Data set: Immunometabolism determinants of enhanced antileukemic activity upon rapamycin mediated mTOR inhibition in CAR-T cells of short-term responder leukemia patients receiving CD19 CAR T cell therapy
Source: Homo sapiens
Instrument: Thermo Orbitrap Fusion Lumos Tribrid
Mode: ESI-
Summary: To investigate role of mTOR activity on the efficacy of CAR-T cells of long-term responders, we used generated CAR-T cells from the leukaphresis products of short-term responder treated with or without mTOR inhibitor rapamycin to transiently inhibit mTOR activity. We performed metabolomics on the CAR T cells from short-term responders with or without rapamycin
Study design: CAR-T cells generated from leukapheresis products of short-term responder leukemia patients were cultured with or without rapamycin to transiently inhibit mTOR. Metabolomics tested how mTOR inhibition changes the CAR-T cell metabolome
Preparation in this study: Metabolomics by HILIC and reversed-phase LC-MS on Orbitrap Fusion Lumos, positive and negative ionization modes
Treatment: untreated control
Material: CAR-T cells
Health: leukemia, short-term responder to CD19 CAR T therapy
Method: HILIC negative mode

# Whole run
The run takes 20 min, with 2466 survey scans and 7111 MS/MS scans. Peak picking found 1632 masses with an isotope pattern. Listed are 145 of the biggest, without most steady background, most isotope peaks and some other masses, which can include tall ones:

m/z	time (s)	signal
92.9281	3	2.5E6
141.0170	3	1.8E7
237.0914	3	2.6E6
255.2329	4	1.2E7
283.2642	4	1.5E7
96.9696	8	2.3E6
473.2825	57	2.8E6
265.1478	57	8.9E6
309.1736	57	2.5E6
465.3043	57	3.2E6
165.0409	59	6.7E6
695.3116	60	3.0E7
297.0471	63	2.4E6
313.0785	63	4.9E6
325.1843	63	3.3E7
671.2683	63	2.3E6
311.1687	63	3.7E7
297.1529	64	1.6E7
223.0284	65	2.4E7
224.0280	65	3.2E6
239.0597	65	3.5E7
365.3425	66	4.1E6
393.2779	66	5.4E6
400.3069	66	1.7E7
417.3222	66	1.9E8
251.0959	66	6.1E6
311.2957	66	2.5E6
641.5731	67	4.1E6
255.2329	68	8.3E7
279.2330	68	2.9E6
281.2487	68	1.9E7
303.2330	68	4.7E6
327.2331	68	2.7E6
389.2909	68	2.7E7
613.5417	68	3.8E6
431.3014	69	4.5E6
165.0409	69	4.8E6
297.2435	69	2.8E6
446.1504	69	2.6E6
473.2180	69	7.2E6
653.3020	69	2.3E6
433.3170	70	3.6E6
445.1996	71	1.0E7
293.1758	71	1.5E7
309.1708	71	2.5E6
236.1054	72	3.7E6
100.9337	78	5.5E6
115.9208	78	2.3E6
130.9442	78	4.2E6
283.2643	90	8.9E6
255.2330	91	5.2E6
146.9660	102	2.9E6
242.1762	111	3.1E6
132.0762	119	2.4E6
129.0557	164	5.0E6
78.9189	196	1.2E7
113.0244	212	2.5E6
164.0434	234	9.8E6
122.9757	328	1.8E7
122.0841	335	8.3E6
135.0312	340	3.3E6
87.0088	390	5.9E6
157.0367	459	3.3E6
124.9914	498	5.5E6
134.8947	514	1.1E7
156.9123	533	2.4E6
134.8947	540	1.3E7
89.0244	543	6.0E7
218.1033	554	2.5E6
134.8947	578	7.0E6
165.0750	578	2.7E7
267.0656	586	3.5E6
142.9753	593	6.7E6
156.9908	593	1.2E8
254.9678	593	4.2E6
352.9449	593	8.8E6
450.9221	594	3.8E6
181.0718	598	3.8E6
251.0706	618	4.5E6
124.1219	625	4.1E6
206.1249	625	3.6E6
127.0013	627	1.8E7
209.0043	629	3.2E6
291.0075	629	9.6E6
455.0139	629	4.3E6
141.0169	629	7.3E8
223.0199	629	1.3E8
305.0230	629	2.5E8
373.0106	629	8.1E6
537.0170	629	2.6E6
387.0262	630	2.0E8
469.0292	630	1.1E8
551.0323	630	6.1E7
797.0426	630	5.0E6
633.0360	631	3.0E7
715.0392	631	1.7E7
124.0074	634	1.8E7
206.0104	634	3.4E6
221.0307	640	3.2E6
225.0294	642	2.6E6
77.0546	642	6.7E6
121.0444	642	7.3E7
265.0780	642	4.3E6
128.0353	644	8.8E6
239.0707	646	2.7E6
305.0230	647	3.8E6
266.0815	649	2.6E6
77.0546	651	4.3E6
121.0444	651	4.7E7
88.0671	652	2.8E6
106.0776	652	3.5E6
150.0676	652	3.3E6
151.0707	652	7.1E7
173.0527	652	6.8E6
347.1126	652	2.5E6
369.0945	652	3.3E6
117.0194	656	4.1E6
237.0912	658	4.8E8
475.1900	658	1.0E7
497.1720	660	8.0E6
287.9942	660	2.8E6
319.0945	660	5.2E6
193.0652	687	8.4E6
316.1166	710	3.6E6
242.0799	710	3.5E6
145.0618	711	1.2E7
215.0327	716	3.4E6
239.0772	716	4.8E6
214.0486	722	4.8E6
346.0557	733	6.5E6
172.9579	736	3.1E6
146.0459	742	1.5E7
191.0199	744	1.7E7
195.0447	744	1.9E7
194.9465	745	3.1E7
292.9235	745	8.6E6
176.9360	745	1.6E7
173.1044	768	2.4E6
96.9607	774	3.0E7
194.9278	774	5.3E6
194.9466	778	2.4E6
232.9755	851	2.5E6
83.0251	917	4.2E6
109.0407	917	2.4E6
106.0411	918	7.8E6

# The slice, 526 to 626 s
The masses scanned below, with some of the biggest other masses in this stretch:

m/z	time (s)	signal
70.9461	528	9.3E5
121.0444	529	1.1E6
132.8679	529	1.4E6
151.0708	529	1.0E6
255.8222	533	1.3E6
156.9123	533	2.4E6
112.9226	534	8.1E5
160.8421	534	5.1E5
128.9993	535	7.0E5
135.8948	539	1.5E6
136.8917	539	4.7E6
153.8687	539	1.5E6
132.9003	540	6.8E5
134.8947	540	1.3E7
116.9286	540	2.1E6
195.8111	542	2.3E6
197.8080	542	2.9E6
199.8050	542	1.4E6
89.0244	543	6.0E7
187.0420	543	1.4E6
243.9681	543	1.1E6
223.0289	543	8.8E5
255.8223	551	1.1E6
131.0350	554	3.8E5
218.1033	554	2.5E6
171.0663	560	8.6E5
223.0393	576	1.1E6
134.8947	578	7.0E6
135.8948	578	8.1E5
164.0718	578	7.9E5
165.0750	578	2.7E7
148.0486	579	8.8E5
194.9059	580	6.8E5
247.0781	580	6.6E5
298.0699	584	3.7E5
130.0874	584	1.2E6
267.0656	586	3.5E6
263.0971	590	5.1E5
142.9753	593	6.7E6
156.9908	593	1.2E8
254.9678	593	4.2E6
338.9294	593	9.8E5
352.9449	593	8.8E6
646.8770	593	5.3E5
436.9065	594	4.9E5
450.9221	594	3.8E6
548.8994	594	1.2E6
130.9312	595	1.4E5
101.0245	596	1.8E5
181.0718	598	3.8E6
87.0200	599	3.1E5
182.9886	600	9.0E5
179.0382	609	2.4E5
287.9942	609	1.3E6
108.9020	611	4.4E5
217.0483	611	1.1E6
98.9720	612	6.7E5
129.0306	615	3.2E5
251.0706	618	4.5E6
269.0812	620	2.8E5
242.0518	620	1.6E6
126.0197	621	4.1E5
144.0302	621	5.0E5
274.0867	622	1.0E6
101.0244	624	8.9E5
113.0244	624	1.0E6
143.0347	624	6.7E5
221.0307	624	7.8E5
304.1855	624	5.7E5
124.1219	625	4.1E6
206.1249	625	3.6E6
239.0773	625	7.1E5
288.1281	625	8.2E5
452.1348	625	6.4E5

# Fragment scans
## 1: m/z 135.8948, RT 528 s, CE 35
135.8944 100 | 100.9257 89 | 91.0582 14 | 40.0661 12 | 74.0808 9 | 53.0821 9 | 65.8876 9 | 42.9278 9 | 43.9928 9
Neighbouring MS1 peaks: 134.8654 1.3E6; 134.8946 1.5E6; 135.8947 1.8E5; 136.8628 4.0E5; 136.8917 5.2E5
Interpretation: Likely inorganic or metal-containing ion. A better scan would help confirm this.

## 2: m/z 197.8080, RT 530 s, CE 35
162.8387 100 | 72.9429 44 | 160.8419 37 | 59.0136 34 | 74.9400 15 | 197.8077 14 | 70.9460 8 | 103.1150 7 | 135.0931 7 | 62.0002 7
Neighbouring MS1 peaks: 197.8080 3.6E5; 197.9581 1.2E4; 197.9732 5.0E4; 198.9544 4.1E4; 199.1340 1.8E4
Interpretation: Likely inorganic or metal-containing ion.

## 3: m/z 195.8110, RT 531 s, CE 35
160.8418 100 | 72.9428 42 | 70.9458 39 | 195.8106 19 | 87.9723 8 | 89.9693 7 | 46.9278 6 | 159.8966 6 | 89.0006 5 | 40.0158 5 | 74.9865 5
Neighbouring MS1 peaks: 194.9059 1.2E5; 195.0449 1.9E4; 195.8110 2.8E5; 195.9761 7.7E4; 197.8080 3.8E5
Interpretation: Likely inorganic or metal-containing ion.

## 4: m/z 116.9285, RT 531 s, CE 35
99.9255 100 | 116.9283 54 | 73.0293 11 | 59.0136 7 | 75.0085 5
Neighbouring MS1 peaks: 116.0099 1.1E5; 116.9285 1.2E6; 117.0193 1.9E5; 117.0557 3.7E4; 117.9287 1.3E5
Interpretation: No annotation.

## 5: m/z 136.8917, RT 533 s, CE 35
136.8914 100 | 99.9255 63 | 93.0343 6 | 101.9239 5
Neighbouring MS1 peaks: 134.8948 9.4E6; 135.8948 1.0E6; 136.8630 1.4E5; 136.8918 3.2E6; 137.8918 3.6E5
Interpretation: Likely inorganic or metal-containing ion. A better scan would help confirm this.

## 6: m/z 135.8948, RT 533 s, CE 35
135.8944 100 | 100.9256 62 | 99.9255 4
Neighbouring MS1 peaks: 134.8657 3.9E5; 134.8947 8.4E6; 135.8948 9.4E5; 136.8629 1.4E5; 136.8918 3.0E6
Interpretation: Likely inorganic or metal-containing ion. A better scan would help confirm this.

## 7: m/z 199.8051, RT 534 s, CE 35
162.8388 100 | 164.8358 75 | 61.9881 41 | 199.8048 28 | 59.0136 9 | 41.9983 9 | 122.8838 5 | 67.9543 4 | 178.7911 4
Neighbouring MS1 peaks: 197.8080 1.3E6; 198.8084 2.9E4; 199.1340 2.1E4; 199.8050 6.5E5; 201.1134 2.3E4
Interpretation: Likely inorganic or metal-containing ion.

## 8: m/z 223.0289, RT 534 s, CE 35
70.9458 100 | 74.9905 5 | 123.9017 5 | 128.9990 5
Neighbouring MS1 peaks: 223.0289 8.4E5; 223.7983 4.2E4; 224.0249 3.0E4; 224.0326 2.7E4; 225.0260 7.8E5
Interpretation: Likely inorganic or metal-containing ion. A better scan would help confirm this.

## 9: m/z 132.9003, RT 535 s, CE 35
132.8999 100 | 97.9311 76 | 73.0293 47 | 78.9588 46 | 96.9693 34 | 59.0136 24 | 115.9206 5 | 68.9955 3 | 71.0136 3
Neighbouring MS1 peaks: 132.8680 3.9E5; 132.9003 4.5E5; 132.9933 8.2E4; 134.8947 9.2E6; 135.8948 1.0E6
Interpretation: Unassigned. The spectrum may be mixed.

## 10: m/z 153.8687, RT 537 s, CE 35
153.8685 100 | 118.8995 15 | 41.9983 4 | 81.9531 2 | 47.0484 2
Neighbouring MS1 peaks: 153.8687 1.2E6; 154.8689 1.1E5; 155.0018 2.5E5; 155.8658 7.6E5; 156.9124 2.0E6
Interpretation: Likely inorganic or metal-containing ion.

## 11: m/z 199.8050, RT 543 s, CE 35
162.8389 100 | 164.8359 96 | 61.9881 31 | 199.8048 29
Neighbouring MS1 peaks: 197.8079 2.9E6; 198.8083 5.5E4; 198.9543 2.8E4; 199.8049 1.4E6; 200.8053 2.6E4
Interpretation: Likely inorganic or metal-containing ion. A better scan would help confirm this.

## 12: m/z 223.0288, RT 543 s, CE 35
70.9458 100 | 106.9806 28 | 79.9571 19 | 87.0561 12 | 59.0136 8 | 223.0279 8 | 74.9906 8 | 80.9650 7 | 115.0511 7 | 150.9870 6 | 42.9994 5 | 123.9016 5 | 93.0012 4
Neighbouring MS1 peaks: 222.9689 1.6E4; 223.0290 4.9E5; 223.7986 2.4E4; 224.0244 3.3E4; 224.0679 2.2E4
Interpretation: Likely inorganic or metal-containing ion.

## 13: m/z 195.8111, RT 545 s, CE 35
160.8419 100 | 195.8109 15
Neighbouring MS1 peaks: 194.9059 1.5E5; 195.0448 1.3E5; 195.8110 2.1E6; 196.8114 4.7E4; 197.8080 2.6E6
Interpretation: Likely inorganic or metal-containing ion. A better scan would help confirm this.

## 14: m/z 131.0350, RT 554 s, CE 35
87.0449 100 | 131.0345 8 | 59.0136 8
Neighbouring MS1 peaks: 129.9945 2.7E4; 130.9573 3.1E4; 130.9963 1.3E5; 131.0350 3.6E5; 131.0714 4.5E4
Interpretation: Tentatively Glutaric acid, O=C(O)CCCC(=O)O (C5H8O4, [M-H]-).
Structure candidates for C5H8O4 [M-H]-, most likely first: Glutaric acid, O=C(O)CCCC(=O)O (0.65); Methylsuccinic acid, CC(CC(=O)O)C(=O)O (0.04); 2-hydroxy-2-methyl-3-oxobutanoic acid, CC(=O)C(C)(O)C(=O)O (0.03); none of these (0.28)
Peaks: m/z 59.0136 C2H3O2- (loss of C3H4O2); m/z 87.0449 C4H7O2- (loss of CO2); m/z 131.0345 precursor

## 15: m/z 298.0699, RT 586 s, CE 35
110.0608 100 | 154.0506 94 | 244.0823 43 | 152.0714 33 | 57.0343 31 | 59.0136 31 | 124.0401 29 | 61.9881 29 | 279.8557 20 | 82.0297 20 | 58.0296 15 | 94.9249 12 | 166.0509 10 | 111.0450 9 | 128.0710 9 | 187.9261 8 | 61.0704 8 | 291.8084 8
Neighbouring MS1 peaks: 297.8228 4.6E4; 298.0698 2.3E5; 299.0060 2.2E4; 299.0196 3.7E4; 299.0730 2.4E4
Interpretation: Low-mass fragments fit 154.0506 C7H8NO3-, 152.0714 C8H10NO2-, 128.0710 C6H10NO2-, 124.0401 C6H6NO2-, 111.0450 C6H7O2-, 110.0608 C6H8NO-, 82.0297 C4H4NO-, 59.0136 C2H3O2-, 58.0296 C2H4NO-, 57.0343 C3H5O-. Formula candidates: C10H17ClNO7-, score 0.45.

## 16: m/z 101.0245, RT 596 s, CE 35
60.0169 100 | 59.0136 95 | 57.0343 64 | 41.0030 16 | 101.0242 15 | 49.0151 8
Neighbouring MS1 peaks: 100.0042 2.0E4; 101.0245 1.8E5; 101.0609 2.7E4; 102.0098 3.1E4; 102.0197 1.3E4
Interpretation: Ion formula C4H5O3-; adduct and structure open. May be an in-source fragment.
Peaks: m/z 41.0030 C2HO- (loss of C2H4O2); m/z 57.0343 C3H5O- (loss of CO2); m/z 59.0136 C2H3O2- (loss of C2H2O); m/z 101.0242 precursor

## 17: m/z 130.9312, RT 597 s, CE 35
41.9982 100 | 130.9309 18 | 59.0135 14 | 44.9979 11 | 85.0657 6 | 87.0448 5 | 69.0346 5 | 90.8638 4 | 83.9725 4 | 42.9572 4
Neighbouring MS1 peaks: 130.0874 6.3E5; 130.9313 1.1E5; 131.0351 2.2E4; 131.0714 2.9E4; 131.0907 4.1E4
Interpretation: Unassigned.

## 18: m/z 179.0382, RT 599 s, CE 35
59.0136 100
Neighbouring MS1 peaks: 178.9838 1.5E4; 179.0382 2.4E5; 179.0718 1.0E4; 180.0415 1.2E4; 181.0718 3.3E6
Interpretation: Likely formula C6H12O4S ([M-H]-, ion C6H11O4S-). A better scan would help confirm this.
Peaks: m/z 59.0136 C2H3O2- (loss of C4H8O2S)

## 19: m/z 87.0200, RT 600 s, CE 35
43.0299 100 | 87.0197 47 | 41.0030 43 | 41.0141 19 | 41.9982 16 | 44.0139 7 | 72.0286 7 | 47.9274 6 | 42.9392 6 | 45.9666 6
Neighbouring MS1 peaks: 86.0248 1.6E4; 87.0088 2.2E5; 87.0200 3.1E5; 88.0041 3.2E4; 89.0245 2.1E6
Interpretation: Ion formula C2H3N2O2-; adduct and structure open. Likely class: Carboxylic acids and derivatives.
Peaks: m/z 41.9982 CNO- (loss of CH3NO); m/z 44.0139 CH2NO- (loss of HNCO); m/z 87.0197 precursor

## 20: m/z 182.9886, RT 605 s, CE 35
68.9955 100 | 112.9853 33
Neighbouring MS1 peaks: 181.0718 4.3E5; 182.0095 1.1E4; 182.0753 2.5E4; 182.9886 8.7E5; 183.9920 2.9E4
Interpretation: Ion formula C3HF6O2-; adduct and structure open. Likely class: Organooxygen compounds. A better scan would help confirm this.
Peaks: m/z 68.9955 CF3- (loss of C2HF3O2); m/z 112.9853 C2F3O2- (loss of CHF3)

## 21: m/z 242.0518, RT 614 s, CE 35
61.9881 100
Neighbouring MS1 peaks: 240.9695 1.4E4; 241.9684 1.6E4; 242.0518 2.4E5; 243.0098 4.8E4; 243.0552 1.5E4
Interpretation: Ion formula C6H12NO9-; adduct and structure open.

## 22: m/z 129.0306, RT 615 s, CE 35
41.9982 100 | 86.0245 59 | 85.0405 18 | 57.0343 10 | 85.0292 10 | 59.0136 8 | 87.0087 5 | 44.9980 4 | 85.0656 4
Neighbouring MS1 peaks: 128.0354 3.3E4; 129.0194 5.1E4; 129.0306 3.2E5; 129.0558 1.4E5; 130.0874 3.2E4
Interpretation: Ion formula C4H5N2O3-; adduct and structure open. Likely class: Carboxylic acids and derivatives.
Peaks: m/z 41.9982 CNO- (loss of C3H5NO2); m/z 44.9980 CHO2- (loss of C3H4N2O); m/z 57.0343 C3H5O- (loss of CN2O2); m/z 59.0136 C2H3O2- (loss of C2H2N2O); m/z 85.0405 C3H5N2O- (loss of CO2); m/z 86.0245 C3H4NO2- (loss of HNCO); m/z 87.0087 C3H3O3- (loss of CH2N2)

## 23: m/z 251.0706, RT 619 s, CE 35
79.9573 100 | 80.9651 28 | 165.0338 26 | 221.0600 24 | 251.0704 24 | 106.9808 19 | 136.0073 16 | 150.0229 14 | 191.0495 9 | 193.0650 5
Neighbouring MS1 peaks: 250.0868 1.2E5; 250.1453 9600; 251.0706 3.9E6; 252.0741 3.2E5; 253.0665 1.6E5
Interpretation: Ion formula C8H15N2O5S-; adduct and structure open.
Peaks: m/z 80.9651 HO3S- (loss of C8H14N2O2); m/z 106.9808 C2H3O3S- (loss of C6H12N2O2); m/z 136.0073 C3H6NO3S- (loss of C5H9NO2); m/z 150.0229 C4H8NO3S- (loss of C4H7NO2); m/z 165.0338 C4H9N2O3S- (loss of C4H6O2); m/z 191.0495 C6H11N2O3S- (loss of C2H4O2); m/z 193.0650 C6H13N2O3S- (loss of C2H2O2); m/z 221.0600 C7H13N2O4S- (loss of CH2O); m/z 251.0704 precursor

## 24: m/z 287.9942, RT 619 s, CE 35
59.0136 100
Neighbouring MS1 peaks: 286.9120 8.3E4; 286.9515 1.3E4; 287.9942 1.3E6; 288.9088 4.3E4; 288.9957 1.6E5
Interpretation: Low-mass fragments fit 59.0136 C2H3O2-. Formula candidates: C8H8N3O5P2-, score 0.23.

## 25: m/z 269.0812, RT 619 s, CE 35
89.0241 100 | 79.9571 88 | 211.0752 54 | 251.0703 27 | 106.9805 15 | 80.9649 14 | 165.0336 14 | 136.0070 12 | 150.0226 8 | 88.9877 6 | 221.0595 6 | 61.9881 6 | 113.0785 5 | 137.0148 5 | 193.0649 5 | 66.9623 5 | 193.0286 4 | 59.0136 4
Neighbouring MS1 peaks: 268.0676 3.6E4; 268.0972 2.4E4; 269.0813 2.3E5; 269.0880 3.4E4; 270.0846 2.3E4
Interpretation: Ion formula probably C8H17N2O6S-.
Peaks: m/z 59.0136 C2H3O2-; m/z 80.9649 HO3S- (loss of C8H16N2O3); m/z 88.9877 C2HO4- (loss of C6H16N2O2S); m/z 89.0241 C3H5O3- (loss of C5H12N2O3S); m/z 106.9805 C2H3O3S- (loss of C6H14N2O3); m/z 136.0070 C3H6NO3S- (loss of C5H11NO3); m/z 150.0226 C4H8NO3S- (loss of C4H9NO3); m/z 165.0336 C4H9N2O3S- (loss of C4H8O3); m/z 193.0286 C5H9N2O4S- (loss of C3H8O2); m/z 193.0649 C6H13N2O3S- (loss of C2H4O3); m/z 211.0752 C6H15N2O4S- (loss of C2H2O2); m/z 221.0595 C7H13N2O4S- (loss of CH4O2); m/z 251.0703 C8H15N2O5S- (loss of H2O)

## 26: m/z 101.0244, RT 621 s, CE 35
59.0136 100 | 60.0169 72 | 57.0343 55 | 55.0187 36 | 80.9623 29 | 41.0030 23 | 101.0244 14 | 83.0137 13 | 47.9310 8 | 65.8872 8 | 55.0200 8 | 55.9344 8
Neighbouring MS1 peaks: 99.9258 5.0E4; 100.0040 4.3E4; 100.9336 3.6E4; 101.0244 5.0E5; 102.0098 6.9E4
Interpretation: Ion formula C4H5O3-; adduct and structure open.
Peaks: m/z 41.0030 C2HO- (loss of C2H4O2); m/z 55.0187 C3H3O- (loss of CH2O2); m/z 57.0343 C3H5O- (loss of CO2); m/z 59.0136 C2H3O2- (loss of C2H2O); m/z 83.0137 C4H3O2- (loss of H2O); m/z 101.0244 precursor

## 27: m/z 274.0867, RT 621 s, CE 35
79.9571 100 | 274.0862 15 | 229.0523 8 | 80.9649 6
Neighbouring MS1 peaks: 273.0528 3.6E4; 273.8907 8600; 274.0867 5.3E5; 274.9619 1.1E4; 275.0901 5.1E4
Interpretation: Likely formula C10H17N3O4S ([M-H]-, ion C10H16N3O4S-).
Structure candidates for C10H17N3O4S [M-H]-, most likely first: Nc1ccc(N(CCO)CCS(=O)(=O)O)cc1N (in silico) (0.19); none of these (0.81)
Peaks: m/z 80.9649 HO3S- (loss of C10H15N3O); m/z 274.0862 precursor

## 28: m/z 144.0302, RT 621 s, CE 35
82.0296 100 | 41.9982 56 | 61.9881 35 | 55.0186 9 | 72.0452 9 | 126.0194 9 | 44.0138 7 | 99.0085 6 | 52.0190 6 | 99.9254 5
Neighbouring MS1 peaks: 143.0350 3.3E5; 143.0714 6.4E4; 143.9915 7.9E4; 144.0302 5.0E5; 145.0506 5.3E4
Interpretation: Ion formula C5H6NO4-; adduct and structure open.
Peaks: m/z 41.9982 CNO- (loss of C4H6O3); m/z 44.0138 CH2NO- (loss of C4H4O3); m/z 52.0190 C3H2N- (loss of C2H4O4); m/z 55.0186 C3H3O- (loss of C2H3NO3); m/z 72.0452 C3H6NO- (loss of C2O3); m/z 82.0296 C4H4NO- (loss of CH2O3); m/z 99.0085 C4H3O3- (loss of CH3NO); m/z 126.0194 C5H4NO3- (loss of H2O)

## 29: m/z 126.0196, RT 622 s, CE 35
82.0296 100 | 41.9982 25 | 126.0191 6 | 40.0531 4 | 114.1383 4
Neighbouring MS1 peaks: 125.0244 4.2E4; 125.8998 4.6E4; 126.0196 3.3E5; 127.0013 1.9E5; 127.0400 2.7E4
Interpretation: Likely formula C5H5NO3 ([M-H]-, ion C5H4NO3-).
Structure candidates for C5H5NO3 [M-H]-, most likely first: 4-hydroxy-1H-pyrrole-3-carboxylic acid, O=C(O)c1c[nH]cc1O (0.13); 2H-1,4-oxazine-5-carboxylic acid, O=C(O)C1=COCC=N1 (0.07); none of these (0.80)
Peaks: m/z 41.9982 CNO- (loss of C4H4O2); m/z 82.0296 C4H4NO- (loss of CO2); m/z 126.0191 precursor

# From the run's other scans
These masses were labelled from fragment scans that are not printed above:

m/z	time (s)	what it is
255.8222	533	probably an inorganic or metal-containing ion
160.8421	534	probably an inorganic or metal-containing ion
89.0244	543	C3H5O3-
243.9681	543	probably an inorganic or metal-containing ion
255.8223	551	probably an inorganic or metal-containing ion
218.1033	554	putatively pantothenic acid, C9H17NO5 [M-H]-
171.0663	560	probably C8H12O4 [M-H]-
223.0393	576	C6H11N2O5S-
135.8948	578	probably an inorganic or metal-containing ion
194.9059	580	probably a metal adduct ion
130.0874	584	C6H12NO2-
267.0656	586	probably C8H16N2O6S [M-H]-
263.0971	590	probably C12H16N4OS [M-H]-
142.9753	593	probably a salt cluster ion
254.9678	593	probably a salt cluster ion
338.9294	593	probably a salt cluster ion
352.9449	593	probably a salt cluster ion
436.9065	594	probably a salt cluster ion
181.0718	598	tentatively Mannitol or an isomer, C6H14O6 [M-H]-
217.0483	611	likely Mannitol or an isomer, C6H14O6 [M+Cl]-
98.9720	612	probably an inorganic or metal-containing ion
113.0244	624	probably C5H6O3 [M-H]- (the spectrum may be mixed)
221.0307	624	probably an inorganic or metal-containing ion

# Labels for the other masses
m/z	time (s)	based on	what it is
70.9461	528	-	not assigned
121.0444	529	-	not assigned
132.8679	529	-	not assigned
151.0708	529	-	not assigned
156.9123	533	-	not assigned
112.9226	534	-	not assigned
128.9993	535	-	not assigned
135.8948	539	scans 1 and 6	probably an inorganic or metal-containing ion
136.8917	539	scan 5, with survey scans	probably an isotope peak of 134.8947
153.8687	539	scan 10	probably an inorganic or metal-containing ion
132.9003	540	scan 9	not assigned
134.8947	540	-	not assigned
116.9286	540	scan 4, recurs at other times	not assigned (perhaps background, or a peak's tail)
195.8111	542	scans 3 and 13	probably an inorganic or metal-containing ion
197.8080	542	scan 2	probably an inorganic or metal-containing ion
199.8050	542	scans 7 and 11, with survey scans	probably an isotope peak of 197.8080
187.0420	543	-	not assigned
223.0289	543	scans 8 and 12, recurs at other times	probably an inorganic or metal-containing ion (perhaps background, or a peak's tail)
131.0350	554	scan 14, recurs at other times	tentatively Glutaric acid, C5H8O4 [M-H]- (perhaps background, or a peak's tail)
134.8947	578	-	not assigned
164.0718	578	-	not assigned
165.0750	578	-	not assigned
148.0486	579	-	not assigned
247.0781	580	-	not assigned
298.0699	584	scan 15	not assigned
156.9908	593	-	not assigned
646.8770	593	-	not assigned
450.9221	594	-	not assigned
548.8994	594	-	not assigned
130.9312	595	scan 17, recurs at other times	not assigned (perhaps background, or a peak's tail)
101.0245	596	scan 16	C4H5O3-
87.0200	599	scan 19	C2H3N2O2-
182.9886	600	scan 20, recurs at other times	probably C3HF6O2- (perhaps background, or a peak's tail)
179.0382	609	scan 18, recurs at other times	probably C6H12O4S [M-H]- (perhaps background, or a peak's tail)
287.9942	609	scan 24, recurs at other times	not assigned (perhaps background, or a peak's tail)
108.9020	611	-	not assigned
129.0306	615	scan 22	C4H5N2O3-
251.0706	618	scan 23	C8H15N2O5S-
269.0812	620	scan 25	tentatively C8H17N2O6S-
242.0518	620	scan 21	C6H12NO9-
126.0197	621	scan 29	probably C5H5NO3 [M-H]-
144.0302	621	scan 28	C5H6NO4-
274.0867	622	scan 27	probably C10H17N3O4S [M-H]-
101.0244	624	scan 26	C4H5O3-
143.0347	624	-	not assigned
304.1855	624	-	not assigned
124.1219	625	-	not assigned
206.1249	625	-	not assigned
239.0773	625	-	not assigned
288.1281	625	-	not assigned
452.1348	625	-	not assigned